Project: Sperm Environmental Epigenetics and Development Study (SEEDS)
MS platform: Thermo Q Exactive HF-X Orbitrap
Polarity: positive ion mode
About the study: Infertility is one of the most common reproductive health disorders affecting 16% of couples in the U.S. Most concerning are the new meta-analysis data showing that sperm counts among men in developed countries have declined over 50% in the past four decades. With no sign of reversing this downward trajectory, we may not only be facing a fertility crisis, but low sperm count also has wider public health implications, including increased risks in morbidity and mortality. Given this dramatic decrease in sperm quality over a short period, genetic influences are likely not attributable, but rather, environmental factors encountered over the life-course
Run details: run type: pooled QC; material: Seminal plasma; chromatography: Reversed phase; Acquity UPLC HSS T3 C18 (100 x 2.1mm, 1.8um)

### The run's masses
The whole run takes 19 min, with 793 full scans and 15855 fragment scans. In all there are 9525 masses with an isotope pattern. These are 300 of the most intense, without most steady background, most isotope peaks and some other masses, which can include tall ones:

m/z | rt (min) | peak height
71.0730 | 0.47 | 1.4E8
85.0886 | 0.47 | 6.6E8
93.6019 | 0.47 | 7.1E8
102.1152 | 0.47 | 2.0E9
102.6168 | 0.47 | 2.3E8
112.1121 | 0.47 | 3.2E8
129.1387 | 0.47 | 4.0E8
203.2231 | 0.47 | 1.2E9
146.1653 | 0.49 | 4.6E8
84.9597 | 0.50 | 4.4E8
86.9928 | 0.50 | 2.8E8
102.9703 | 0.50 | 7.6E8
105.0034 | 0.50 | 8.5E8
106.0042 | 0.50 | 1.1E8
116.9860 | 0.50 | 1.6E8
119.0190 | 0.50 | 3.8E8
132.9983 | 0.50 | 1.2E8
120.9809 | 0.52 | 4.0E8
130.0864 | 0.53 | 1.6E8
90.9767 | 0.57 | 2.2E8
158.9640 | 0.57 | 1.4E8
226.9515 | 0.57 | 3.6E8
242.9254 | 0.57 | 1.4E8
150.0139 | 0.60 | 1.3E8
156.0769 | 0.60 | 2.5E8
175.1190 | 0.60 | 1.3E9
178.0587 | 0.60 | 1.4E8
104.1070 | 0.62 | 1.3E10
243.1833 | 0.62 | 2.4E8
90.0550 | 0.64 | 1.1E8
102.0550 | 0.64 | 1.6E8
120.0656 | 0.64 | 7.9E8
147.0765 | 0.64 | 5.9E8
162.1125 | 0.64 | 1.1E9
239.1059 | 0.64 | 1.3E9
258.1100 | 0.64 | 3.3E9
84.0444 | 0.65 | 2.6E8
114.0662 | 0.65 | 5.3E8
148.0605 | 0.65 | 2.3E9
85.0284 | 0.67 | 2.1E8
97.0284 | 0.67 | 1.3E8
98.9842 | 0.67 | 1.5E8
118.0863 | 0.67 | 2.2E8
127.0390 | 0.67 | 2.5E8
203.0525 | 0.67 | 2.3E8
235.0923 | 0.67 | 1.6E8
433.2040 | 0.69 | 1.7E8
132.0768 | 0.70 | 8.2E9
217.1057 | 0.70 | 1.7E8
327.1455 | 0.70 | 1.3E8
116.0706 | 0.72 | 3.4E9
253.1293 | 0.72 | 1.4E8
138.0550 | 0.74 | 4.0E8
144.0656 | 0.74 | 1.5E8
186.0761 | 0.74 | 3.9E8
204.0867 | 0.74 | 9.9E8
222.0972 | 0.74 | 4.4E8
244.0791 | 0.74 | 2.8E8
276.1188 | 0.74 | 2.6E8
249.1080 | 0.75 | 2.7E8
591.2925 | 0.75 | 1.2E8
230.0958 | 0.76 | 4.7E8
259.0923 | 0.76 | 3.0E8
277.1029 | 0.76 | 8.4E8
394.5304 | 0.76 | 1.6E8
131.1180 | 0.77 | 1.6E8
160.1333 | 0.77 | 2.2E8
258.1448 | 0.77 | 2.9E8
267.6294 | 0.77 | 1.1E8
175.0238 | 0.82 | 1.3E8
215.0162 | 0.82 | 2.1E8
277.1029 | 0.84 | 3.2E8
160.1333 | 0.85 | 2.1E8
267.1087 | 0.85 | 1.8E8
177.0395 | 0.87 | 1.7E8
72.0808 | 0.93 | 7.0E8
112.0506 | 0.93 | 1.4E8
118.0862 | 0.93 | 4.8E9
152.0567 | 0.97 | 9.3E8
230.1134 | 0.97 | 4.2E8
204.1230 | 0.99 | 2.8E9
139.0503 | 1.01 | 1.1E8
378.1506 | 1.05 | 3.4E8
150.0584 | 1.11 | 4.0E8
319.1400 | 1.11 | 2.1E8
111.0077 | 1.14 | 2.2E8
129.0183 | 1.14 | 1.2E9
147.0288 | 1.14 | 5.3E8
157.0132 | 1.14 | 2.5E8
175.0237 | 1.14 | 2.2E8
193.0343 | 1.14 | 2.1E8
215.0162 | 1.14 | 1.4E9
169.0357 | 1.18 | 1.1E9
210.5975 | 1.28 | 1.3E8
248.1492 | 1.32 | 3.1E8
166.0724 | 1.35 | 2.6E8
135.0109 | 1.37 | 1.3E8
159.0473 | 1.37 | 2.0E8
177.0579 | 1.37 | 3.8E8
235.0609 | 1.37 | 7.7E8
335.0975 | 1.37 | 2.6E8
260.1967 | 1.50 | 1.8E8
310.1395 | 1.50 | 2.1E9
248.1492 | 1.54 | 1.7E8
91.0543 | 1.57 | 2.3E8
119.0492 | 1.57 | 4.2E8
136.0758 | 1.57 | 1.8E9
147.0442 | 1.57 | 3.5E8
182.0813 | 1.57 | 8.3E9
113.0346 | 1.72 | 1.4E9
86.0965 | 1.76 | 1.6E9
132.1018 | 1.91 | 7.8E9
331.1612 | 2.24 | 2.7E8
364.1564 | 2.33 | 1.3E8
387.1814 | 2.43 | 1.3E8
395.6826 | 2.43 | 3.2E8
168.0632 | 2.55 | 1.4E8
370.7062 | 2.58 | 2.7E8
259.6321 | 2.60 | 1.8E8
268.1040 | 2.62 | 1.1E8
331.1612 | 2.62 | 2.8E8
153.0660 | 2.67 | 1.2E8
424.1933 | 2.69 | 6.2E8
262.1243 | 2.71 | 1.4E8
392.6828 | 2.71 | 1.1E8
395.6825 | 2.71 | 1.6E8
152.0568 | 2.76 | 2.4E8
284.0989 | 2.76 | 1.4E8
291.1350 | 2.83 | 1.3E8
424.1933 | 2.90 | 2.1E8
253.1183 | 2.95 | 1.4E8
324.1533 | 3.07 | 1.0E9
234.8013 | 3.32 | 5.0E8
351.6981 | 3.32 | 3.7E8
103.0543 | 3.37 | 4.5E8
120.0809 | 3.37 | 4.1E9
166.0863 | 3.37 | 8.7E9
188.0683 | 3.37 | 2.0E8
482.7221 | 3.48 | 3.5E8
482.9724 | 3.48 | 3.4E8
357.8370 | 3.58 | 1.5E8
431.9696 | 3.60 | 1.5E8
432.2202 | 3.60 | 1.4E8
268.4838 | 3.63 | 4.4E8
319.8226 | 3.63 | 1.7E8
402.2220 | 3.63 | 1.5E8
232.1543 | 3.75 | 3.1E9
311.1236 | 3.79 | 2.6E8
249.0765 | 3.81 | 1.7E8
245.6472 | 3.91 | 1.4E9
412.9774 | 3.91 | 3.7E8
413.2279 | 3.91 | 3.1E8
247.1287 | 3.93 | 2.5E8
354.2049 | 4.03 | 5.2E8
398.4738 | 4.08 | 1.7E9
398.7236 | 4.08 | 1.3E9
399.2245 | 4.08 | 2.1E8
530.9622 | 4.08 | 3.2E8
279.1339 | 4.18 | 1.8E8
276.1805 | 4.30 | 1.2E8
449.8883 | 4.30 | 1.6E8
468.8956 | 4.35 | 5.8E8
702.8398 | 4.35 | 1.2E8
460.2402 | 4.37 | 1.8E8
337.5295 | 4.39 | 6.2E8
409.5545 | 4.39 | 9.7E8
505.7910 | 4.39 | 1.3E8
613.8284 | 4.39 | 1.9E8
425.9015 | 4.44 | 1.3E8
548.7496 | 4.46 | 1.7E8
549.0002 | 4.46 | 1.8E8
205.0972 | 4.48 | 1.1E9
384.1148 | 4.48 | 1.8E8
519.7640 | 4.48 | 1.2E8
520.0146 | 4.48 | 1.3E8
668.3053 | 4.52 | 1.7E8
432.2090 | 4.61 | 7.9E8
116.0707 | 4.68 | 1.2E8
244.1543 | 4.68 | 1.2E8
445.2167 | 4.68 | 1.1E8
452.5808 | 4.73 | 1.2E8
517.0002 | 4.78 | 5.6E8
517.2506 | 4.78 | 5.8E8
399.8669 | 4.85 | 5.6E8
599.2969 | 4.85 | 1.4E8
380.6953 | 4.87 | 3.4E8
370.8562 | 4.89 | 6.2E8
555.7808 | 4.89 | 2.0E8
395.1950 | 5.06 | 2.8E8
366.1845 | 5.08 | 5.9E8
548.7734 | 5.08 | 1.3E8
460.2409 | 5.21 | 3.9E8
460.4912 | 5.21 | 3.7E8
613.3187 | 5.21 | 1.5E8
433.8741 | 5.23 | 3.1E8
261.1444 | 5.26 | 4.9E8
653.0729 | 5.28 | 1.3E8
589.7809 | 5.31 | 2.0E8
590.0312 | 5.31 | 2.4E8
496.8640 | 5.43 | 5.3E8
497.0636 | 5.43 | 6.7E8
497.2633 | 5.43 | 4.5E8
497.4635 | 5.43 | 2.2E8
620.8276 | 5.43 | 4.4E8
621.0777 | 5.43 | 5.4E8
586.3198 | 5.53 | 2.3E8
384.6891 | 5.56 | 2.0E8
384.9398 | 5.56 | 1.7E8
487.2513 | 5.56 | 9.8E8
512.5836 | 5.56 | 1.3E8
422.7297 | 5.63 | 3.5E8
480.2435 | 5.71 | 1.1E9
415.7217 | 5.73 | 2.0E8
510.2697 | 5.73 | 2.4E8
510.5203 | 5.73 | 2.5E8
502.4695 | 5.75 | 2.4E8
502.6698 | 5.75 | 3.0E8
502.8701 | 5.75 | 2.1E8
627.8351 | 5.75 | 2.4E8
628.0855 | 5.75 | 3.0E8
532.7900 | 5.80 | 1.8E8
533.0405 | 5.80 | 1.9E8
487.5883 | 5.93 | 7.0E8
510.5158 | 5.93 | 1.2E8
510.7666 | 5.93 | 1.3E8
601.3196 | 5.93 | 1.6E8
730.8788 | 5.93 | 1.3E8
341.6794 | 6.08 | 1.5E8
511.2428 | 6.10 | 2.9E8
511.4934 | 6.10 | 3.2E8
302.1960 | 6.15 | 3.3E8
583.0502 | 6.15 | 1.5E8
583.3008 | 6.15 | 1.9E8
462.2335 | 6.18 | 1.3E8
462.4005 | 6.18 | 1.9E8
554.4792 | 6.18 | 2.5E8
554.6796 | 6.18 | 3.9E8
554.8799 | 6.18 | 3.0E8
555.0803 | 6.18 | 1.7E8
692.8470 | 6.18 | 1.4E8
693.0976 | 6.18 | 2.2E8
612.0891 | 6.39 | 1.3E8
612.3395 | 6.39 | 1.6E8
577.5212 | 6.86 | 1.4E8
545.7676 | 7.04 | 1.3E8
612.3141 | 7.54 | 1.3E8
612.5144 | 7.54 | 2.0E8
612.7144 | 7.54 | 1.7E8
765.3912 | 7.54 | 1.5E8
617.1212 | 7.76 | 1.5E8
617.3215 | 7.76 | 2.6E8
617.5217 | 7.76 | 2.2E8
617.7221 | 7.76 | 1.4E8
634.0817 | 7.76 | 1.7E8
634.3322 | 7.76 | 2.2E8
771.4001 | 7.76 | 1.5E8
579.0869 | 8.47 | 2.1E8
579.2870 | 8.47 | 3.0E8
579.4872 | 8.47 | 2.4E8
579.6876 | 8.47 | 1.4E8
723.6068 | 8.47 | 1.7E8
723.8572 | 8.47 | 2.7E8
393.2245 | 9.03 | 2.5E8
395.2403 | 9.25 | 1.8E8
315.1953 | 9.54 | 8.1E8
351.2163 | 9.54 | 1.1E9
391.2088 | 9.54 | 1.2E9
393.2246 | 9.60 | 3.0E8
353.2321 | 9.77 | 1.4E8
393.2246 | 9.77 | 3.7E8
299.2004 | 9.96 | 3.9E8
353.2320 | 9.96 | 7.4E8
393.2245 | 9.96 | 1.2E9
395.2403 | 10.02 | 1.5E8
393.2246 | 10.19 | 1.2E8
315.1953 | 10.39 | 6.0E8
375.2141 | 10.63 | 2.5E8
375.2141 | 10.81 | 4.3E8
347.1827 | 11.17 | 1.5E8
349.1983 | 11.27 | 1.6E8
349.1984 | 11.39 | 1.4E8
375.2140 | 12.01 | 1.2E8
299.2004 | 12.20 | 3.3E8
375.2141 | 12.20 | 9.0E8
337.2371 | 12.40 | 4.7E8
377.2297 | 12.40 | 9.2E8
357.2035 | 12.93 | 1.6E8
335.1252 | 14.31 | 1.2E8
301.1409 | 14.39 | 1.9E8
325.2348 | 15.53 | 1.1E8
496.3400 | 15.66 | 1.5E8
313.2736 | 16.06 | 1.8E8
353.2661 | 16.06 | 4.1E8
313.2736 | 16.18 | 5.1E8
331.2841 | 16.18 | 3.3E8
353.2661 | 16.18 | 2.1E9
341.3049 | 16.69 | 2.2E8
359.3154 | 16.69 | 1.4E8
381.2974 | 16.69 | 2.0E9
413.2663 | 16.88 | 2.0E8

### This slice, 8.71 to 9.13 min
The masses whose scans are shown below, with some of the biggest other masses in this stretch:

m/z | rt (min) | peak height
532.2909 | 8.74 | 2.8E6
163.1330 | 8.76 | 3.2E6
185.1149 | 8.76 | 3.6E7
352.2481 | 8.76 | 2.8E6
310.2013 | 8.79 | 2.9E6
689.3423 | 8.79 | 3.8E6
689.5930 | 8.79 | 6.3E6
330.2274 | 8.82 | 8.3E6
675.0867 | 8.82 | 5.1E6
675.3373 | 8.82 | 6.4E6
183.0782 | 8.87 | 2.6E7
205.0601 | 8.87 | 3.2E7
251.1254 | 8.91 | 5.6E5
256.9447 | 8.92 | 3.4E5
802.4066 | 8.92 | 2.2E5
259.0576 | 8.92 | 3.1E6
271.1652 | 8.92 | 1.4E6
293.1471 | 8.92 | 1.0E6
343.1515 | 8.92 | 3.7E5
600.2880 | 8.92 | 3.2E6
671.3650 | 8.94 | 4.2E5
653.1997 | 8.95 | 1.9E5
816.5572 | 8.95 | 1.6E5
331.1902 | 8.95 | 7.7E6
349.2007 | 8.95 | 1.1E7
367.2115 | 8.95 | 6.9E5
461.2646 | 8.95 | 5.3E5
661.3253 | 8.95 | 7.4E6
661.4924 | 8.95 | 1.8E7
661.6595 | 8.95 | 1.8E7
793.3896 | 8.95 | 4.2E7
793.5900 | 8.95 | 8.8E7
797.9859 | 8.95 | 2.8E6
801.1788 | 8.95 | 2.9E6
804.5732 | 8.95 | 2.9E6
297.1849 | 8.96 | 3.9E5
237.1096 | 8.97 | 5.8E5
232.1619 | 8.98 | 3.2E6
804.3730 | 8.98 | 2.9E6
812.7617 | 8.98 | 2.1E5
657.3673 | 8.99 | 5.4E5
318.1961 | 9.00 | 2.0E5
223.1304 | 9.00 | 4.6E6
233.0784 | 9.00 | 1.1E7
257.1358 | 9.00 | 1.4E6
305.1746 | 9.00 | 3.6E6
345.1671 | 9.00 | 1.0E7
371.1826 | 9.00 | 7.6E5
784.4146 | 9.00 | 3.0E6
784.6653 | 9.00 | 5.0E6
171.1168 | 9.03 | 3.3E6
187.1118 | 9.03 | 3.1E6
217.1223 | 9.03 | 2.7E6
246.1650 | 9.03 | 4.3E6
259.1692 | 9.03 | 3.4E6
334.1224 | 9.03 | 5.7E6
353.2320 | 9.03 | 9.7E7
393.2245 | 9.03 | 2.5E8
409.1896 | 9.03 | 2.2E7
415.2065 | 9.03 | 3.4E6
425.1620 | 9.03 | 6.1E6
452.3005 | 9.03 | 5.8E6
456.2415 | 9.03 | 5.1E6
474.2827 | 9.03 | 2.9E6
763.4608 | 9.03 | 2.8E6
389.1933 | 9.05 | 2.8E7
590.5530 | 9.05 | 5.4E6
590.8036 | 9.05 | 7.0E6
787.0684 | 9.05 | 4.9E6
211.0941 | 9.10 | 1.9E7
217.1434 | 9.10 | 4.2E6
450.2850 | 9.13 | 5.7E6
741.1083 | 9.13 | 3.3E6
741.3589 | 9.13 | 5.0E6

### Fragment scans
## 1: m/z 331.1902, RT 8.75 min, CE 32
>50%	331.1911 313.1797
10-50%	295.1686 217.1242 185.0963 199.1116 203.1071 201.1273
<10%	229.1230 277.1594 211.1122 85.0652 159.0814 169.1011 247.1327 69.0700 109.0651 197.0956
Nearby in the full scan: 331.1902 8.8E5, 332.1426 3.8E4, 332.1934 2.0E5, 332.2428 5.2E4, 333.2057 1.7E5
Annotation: The ion is C20H27O4+.
Fragment ions: 331.1911 C20H27O4+ precursor; 313.1797 C20H25O3+ loss of H2O; 295.1686 C20H23O2+ loss of 2 H2O; 277.1594 C20H21O+ loss of 3 H2O; 247.1327 C15H19O3+ loss of C5H8O; 229.1230 C15H17O2+ loss of C5H10O2; 211.1122 C15H15O+ loss of C5H12O3; 203.1071 C13H15O2+ loss of C7H12O2; 201.1273 C14H17O+ loss of C6H10O3; 199.1116 C14H15O+ loss of C6H12O3; 197.0956 C14H13O+ loss of C6H14O3; 185.0963 C13H13O+ loss of C7H14O3; 169.1011 C13H13+ loss of C7H14O4; 159.0814 C11H11O+ loss of C9H16O3; 109.0651 C7H9O+; 85.0652 C5H9O+; 69.0700 C5H9+

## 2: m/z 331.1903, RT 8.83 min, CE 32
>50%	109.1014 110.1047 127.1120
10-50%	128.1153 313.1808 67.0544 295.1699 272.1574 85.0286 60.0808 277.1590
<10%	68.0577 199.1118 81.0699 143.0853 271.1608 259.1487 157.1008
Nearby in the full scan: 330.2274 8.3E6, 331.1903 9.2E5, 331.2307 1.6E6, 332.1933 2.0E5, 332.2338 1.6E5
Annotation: The ion is C20H27O4+.
Fragment ions: 313.1808 C20H25O3+ loss of H2O; 295.1699 C20H23O2+ loss of 2 H2O; 277.1590 C20H21O+ loss of 3 H2O; 259.1487 C20H19+; 199.1118 C14H15O+ loss of C6H12O3; 157.1008 C12H13+ loss of C8H14O4; 143.0853 C11H11+ loss of C9H16O4; 127.1120 C8H15O+; 109.1014 C8H13+; 85.0286 C4H5O2+; 81.0699 C6H9+; 67.0544 C5H7+

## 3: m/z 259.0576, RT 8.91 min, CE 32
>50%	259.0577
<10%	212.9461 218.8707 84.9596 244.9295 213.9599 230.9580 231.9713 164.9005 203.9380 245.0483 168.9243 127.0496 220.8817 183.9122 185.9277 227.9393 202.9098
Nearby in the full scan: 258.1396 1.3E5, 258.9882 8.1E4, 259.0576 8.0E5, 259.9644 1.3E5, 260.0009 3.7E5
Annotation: Reads as inorganic or metal-containing ion.

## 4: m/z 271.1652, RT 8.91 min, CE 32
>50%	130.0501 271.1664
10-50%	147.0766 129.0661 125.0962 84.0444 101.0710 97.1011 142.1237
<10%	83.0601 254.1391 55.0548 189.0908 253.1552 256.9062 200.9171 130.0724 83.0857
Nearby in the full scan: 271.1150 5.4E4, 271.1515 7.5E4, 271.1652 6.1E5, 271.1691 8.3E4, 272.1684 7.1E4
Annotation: C13H22N2O4, seen as [M+H]+: FA 8:1 amide of glutamine. The chain is known only by its carbons and double bonds.
Fragment ions: 271.1664 C13H23N2O4+ precursor; 254.1391 C13H20NO4+ loss of NH3; 253.1552 C13H21N2O3+ loss of H2O; 147.0766 C5H11N2O3+ loss of C8H12O; 142.1237 C8H16NO+ loss of C5H7NO3; 130.0501 C5H8NO3+ loss of C8H15NO; 129.0661 C5H9N2O2+ loss of C8H14O2; 125.0962 C8H13O+ loss of C5H10N2O3; 101.0710 C4H9N2O+ loss of C9H14O3; 97.1011 C7H13+ loss of C6H10N2O4; 84.0444 C4H6NO+ loss of C9H17NO3; 83.0857 C6H11+ loss of C7H12N2O4; 83.0601 C4H7N2+ loss of C9H16O4; 55.0548 C4H7+

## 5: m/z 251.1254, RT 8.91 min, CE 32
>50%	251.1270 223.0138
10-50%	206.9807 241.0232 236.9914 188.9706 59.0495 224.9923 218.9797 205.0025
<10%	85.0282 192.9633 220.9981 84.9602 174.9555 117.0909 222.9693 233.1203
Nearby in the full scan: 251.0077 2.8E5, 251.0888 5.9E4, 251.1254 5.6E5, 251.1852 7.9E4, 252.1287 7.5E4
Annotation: Tentative composition C12H20NaO4+. The call may need more than this one scan. Much of the strong signal is not assigned to this ion.

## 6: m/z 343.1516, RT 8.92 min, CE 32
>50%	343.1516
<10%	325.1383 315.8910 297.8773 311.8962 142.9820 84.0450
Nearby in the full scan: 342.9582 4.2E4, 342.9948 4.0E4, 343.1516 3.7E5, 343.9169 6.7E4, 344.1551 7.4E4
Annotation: Tentative composition C18H24NaO5+. A better scan would help confirm this.

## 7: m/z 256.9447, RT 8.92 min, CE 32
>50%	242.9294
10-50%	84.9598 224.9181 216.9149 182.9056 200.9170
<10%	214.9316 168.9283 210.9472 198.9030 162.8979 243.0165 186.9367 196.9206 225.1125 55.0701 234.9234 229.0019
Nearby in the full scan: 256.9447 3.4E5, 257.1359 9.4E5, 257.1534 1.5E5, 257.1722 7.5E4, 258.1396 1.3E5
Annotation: Reads as inorganic or metal-containing ion. The spectrum may be mixed.

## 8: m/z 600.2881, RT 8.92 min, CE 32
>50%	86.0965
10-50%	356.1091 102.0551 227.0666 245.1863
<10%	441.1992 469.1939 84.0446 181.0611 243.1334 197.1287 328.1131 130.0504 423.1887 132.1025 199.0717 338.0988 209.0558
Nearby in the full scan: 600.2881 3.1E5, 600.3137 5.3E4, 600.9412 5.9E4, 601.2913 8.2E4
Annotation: C26H42N5O11+; most likely C26H41N5O11 as [M+H]+. No structure assigned.
Fragment ions: 469.1939 C20H29N4O9+ loss of C6H13NO2; 441.1992 C19H29N4O8+ loss of C7H13NO3; 423.1887 C19H27N4O7+ loss of C7H15NO4; 356.1091 C14H18N3O8+; 245.1863 C12H25N2O3+; 243.1334 C11H19N2O4+; 227.0666 C9H11N2O5+; 199.0717 C8H11N2O4+; 197.1287 C10H17N2O2+; 181.0611 C8H9N2O3+; 132.1025 C6H14NO2+; 130.0504 C5H8NO3+; 102.0551 C4H8NO2+; 86.0965 C5H12N+; 84.0446 C4H6NO+

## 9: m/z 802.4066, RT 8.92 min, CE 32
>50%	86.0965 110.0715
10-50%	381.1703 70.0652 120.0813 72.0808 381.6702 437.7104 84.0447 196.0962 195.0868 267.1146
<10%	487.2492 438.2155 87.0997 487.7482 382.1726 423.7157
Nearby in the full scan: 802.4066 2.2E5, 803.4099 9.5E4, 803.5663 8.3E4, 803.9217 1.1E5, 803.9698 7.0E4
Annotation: Low-mass fragments fit 120.0813 C8H10N+, 110.0715 C5H8N3+, 86.0965 C5H12N+, 84.0447 C4H6NO+, 72.0808 C4H10N+, 70.0652 C4H8N+.

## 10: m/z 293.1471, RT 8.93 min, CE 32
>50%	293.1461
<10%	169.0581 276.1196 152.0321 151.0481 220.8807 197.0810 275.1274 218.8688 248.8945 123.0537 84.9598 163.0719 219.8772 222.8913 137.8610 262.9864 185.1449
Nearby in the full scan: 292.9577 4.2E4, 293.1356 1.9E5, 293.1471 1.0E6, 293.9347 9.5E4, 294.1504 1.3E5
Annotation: Appears at about the same time as scan 4, and the two masses fit one molecule, C13H22N2O4, as [M+H]+ there and [M+Na]+ here. Tentatively the lipid FA 8:1 amide of glutamine (C13H22N2O4, [M+Na]+).
Fragment ions: 293.1461 C13H22N2NaO4+ precursor; 197.0810 C10H13O4+ loss of C3H9N2Na; 169.0581 C5H10N2NaO3+ loss of C8H12O; 163.0719 C5H11N2O4+ loss of C8H11Na; 152.0321 C5H7NNaO3+ loss of C8H15NO; 151.0481 C5H8N2NaO2+ loss of C8H14O2; 123.0537 C4H8N2NaO+ loss of C9H14O3

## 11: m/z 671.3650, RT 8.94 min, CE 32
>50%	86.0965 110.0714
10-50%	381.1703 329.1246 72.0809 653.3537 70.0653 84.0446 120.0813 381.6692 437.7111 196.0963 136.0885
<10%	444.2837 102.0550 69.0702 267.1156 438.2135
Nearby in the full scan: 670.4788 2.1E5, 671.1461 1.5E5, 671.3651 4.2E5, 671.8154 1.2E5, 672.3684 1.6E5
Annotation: Low-mass fragments fit 120.0813 C8H10N+, 110.0714 C5H8N3+, 102.0550 C4H8NO2+, 86.0965 C5H12N+, 84.0446 C4H6NO+, 72.0809 C4H10N+, 70.0653 C4H8N+, 69.0702 C5H9+. The spectrum may be mixed.

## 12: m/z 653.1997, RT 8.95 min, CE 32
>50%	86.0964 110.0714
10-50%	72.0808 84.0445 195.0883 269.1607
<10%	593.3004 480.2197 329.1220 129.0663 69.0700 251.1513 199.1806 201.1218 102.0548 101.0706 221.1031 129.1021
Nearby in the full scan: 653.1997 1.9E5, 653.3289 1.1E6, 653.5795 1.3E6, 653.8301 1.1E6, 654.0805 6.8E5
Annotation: Ranked ion formulas (unconfirmed): C20H37N4O20+, score 0.17. Low-mass fragments fit 129.0663 C5H9N2O2+, 110.0714 C5H8N3+, 86.0964 C5H12N+, 84.0445 C4H6NO+, 72.0808 C4H10N+, 69.0700 C5H9+. The spectrum may be mixed.

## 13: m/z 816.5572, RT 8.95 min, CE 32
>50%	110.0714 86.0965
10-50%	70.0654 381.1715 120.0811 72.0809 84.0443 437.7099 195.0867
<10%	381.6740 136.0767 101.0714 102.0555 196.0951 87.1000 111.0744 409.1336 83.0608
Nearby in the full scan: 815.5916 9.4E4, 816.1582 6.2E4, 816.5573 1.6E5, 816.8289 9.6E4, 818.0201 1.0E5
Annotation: Low-mass fragments fit 120.0811 C8H10N+, 110.0714 C5H8N3+, 102.0555 C4H8NO2+, 101.0714 C4H9N2O+, 86.0965 C5H12N+, 84.0443 C4H6NO+, 83.0608 C4H7N2+, 72.0809 C4H10N+, 70.0654 C4H8N+. The spectrum may be mixed.

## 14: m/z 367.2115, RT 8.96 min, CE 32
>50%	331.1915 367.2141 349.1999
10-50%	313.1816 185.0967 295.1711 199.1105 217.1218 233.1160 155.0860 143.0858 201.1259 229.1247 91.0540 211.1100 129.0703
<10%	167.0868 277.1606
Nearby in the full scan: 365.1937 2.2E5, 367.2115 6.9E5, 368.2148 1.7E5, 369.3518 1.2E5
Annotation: Losses from the precursor: 2 H2O to 331.1915. Low-mass fragments fit 155.0860 C12H11+, 143.0858 C11H11+, 129.0703 C10H9+, 91.0540 C7H7+.

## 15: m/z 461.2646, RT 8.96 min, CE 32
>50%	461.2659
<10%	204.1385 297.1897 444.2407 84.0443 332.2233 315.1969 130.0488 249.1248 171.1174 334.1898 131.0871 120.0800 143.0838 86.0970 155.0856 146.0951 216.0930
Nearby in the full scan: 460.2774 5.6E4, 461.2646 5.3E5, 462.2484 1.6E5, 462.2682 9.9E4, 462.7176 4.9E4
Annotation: C25H37N2O6+; most likely C25H36N2O6 as [M+H]+. No structure assigned.
Fragment ions: 461.2659 C25H37N2O6+ precursor; 334.1898 C18H26N2O4+•; 332.2233 C20H30NO3+ loss of C5H7NO3; 315.1969 C20H27O3+ loss of C5H10N2O3; 216.0930 C17H12+•; 204.1385 C13H18NO+; 171.1174 C13H15+; 155.0856 C12H11+; 120.0800 C8H10N+; 86.0970 C5H12N+; 84.0443 C4H6NO+
Candidates for C25H36N2O6 [M+H]+, with the chance of each: Platencin A5, C=C1CC23C=CC(=O)C(C)(CCCC(C)C(=O)NC(CCC(N)=O)C(=O)O)C2CC1CC3O 0.19; NC(=O)CCC(NC(=O)CCCC=CCC1C=CC(=O)C1=CC=CCCCCCO)C(=O)O (in silico) 0.03; other 0.78

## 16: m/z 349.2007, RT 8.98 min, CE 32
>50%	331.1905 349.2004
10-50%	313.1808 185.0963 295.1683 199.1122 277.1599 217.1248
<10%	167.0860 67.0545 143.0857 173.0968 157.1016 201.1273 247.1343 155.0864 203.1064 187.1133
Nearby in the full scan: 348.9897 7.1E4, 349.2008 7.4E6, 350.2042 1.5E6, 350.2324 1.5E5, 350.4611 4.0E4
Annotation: The ion is C20H29O5+.
Fragment ions: 349.2004 C20H29O5+ precursor; 331.1905 C20H27O4+ loss of H2O; 313.1808 C20H25O3+ loss of 2 H2O; 277.1599 C20H21O+; 203.1064 C13H15O2+ loss of C7H14O3; 201.1273 C14H17O+ loss of C6H12O4; 199.1122 C14H15O+ loss of C6H14O4; 185.0963 C13H13O+ loss of C7H16O4; 173.0968 C12H13O+ loss of C8H16O4; 167.0860 C13H11+; 157.1016 C12H13+ loss of C8H16O5; 155.0864 C12H11+ loss of C8H18O5; 143.0857 C11H11+; 67.0545 C5H7+

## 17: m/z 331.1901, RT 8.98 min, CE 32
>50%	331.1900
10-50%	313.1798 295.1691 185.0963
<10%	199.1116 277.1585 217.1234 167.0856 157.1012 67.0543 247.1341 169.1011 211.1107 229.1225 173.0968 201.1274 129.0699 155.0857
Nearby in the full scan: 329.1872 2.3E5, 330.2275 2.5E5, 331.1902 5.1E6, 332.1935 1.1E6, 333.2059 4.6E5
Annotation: The ion is C20H27O4+.
Fragment ions: 331.1900 C20H27O4+ precursor; 313.1798 C20H25O3+ loss of H2O; 295.1691 C20H23O2+ loss of 2 H2O; 277.1585 C20H21O+ loss of 3 H2O; 229.1225 C15H17O2+ loss of C5H10O2; 217.1234 C14H17O2+ loss of C6H10O2; 201.1274 C14H17O+ loss of C6H10O3; 199.1116 C14H15O+ loss of C6H12O3; 185.0963 C13H13O+ loss of C7H14O3; 173.0968 C12H13O+ loss of C8H14O3; 169.1011 C13H13+ loss of C7H14O4; 167.0856 C13H11+ loss of C7H16O4; 157.1012 C12H13+ loss of C8H14O4; 155.0857 C12H11+ loss of C8H16O4; 129.0699 C10H9+; 67.0543 C5H7+

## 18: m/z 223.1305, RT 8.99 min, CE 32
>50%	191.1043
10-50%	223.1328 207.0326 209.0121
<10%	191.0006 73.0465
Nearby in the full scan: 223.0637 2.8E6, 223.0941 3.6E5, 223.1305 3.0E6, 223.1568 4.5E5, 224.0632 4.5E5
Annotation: C11H20NaO3+; most likely C11H20O3 as [M+Na]+. No structure assigned. The spectrum may be mixed.
Fragment ions: 223.1328 C11H20NaO3+ precursor; 191.1043 C10H16NaO2+ loss of CH4O

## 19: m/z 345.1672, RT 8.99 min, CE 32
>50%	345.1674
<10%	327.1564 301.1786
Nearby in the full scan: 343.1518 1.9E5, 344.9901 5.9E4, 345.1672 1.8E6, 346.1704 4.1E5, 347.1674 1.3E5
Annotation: Tentative composition C16H21N6O3+.
Fragment ions: 345.1674 C16H21N6O3+ precursor; 327.1564 C16H19N6O2+ loss of H2O

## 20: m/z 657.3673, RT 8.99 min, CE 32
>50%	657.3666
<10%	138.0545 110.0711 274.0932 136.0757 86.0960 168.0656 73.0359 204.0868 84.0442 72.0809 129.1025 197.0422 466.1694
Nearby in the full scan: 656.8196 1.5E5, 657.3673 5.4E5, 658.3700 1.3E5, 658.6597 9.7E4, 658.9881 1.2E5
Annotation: Low-mass fragments fit 168.0656 C8H10NO3+, 136.0757 C8H10NO+, 129.1025 C6H13N2O+, 110.0711 C5H8N3+, 86.0960 C5H12N+, 84.0442 C4H6NO+, 72.0809 C4H10N+.

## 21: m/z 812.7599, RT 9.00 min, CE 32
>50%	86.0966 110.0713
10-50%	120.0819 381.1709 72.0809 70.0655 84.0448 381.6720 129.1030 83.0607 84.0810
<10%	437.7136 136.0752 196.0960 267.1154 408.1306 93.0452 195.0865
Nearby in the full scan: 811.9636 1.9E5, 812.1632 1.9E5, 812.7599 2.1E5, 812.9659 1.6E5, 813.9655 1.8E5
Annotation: Low-mass fragments fit 110.0713 C5H8N3+, 93.0452 C5H5N2+, 86.0966 C5H12N+, 84.0810 C5H10N+, 84.0448 C4H6NO+, 83.0607 C4H7N2+, 72.0809 C4H10N+, 70.0655 C4H8N+. The spectrum may be mixed.

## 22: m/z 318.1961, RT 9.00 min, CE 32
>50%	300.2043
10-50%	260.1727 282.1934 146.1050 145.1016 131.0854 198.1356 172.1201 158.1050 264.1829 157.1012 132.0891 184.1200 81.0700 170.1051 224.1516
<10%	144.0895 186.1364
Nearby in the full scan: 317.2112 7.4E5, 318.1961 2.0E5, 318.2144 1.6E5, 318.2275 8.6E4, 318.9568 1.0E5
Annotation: Low-mass fragments fit 157.1012 C12H13+, 145.1016 C11H13+, 131.0854 C10H11+, 81.0700 C6H9+. The spectrum may be mixed.

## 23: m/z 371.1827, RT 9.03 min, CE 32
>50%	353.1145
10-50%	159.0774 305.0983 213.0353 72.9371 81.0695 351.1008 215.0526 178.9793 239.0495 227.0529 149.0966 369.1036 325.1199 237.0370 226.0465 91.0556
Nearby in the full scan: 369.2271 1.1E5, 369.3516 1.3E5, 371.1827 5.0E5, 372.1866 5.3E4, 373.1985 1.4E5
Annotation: Low-mass fragments fit 149.0966 C10H13O+, 81.0695 C6H9+.

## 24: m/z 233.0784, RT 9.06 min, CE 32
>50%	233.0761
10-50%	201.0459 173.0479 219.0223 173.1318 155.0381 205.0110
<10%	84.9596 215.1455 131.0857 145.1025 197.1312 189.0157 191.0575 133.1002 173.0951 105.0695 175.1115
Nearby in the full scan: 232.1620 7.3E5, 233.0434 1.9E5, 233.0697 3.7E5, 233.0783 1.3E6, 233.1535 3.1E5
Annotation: Low-mass fragments fit 131.0857 C10H11+, 105.0695 C8H9+.

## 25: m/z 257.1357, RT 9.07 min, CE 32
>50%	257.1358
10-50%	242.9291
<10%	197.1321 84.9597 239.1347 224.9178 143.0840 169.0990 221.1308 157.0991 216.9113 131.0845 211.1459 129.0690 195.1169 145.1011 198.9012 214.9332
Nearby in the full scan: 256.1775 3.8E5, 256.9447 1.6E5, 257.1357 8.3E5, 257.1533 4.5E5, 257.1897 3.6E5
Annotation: Reads as inorganic or metal-containing ion. A better scan would help confirm this. The spectrum may be mixed.

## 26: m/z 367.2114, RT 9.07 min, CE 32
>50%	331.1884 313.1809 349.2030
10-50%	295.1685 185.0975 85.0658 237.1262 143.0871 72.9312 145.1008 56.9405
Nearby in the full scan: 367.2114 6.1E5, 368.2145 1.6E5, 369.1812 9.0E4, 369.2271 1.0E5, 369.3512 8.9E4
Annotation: Losses from the precursor: 3 H2O to 313.1809. Low-mass fragments fit 145.1008 C11H13+.

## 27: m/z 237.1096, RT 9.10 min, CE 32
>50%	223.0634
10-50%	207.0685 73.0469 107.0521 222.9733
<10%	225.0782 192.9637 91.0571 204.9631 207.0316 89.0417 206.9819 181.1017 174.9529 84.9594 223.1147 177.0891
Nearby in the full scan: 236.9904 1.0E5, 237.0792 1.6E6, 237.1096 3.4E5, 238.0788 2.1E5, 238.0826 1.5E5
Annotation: Reads as siloxane background ion. The spectrum may be mixed.

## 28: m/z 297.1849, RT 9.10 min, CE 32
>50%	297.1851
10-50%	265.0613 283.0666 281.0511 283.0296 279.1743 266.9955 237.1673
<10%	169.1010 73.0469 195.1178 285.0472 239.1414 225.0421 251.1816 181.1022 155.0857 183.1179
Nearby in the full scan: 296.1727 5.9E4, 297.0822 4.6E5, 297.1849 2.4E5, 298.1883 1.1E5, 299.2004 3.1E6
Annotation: Tentative composition C20H25O2+. The spectrum may be mixed.

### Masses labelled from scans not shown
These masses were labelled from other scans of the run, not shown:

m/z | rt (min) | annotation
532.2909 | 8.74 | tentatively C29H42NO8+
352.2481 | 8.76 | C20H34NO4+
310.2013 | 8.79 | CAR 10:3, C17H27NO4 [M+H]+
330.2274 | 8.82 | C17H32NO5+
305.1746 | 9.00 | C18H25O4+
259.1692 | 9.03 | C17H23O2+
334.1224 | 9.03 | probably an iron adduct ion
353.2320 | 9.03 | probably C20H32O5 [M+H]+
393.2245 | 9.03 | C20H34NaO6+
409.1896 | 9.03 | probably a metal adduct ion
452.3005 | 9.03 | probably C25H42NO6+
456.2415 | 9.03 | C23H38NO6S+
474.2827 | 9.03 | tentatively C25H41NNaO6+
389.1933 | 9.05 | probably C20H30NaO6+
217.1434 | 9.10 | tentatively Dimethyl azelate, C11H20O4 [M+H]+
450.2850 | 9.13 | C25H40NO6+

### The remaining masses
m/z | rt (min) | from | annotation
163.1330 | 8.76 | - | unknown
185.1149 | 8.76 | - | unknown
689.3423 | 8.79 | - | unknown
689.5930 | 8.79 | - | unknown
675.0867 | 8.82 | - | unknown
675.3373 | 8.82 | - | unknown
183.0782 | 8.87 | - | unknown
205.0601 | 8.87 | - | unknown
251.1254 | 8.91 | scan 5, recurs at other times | tentatively C12H20NaO4+ (the spectrum may be mixed) (perhaps background, or a peak's tail)
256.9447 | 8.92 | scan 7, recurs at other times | probably an inorganic or metal-containing ion (perhaps background, or a peak's tail)
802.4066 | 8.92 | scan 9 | unknown
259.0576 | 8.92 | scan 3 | probably an inorganic or metal-containing ion
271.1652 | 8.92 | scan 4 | putatively FA 8:1 amide of glutamine, C13H22N2O4 [M+H]+
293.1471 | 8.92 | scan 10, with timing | probably [M+Na]+ of the molecule that gives 271.1652 (putatively FA 8:1 amide of glutamine)
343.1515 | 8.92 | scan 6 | tentatively C18H24NaO5+
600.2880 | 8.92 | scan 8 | probably C26H41N5O11 [M+H]+
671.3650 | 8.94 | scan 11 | unknown
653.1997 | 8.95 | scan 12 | unknown
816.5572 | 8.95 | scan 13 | unknown
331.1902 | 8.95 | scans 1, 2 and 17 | C20H27O4+
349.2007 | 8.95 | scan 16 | C20H29O5+
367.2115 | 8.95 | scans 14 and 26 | unknown
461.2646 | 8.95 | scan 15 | probably C25H36N2O6 [M+H]+
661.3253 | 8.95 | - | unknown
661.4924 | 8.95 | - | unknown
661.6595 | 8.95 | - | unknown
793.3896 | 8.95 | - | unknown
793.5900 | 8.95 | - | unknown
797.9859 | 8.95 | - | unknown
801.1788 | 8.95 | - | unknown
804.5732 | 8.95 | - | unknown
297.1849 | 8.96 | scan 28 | tentatively C20H25O2+ (the spectrum may be mixed)
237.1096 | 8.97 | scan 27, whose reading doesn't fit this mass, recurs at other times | unknown (perhaps background, or a peak's tail)
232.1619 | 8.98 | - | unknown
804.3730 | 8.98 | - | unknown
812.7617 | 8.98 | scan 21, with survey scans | probably an isotope peak of 811.7605
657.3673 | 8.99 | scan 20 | unknown
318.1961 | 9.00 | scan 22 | unknown
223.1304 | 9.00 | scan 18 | probably C11H20O3 [M+Na]+ (the spectrum may be mixed)
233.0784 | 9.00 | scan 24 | unknown
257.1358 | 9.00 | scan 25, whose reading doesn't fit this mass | unknown
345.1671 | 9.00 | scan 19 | tentatively C16H21N6O3+
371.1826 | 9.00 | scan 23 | unknown
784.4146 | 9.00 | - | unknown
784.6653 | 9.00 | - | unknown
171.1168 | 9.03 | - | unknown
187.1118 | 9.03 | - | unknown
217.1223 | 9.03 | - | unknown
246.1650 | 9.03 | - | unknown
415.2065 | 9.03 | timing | probably [M+2Na-H]+ of the molecule that gives 393.2245 (C20H34O6)
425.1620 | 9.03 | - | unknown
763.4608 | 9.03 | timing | probably [2M+Na]+ of the molecule that gives 393.2245 (C20H34O6)
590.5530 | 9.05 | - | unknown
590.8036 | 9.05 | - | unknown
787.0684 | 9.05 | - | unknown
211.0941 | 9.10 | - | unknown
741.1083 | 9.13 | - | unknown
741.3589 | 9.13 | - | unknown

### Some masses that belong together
- At 8.92 min, 2 masses probably come from one molecule, putatively FA 8:1 amide of glutamine (C13H22N2O4): 271.1652 [M+H]+ and 293.1471 [M+Na]+.
- At 9.03 min, 3 masses probably come from one molecule, C20H34O6: 393.2245 [M+Na]+, 415.2065 [M+2Na-H]+ and 763.4608 [2M+Na]+.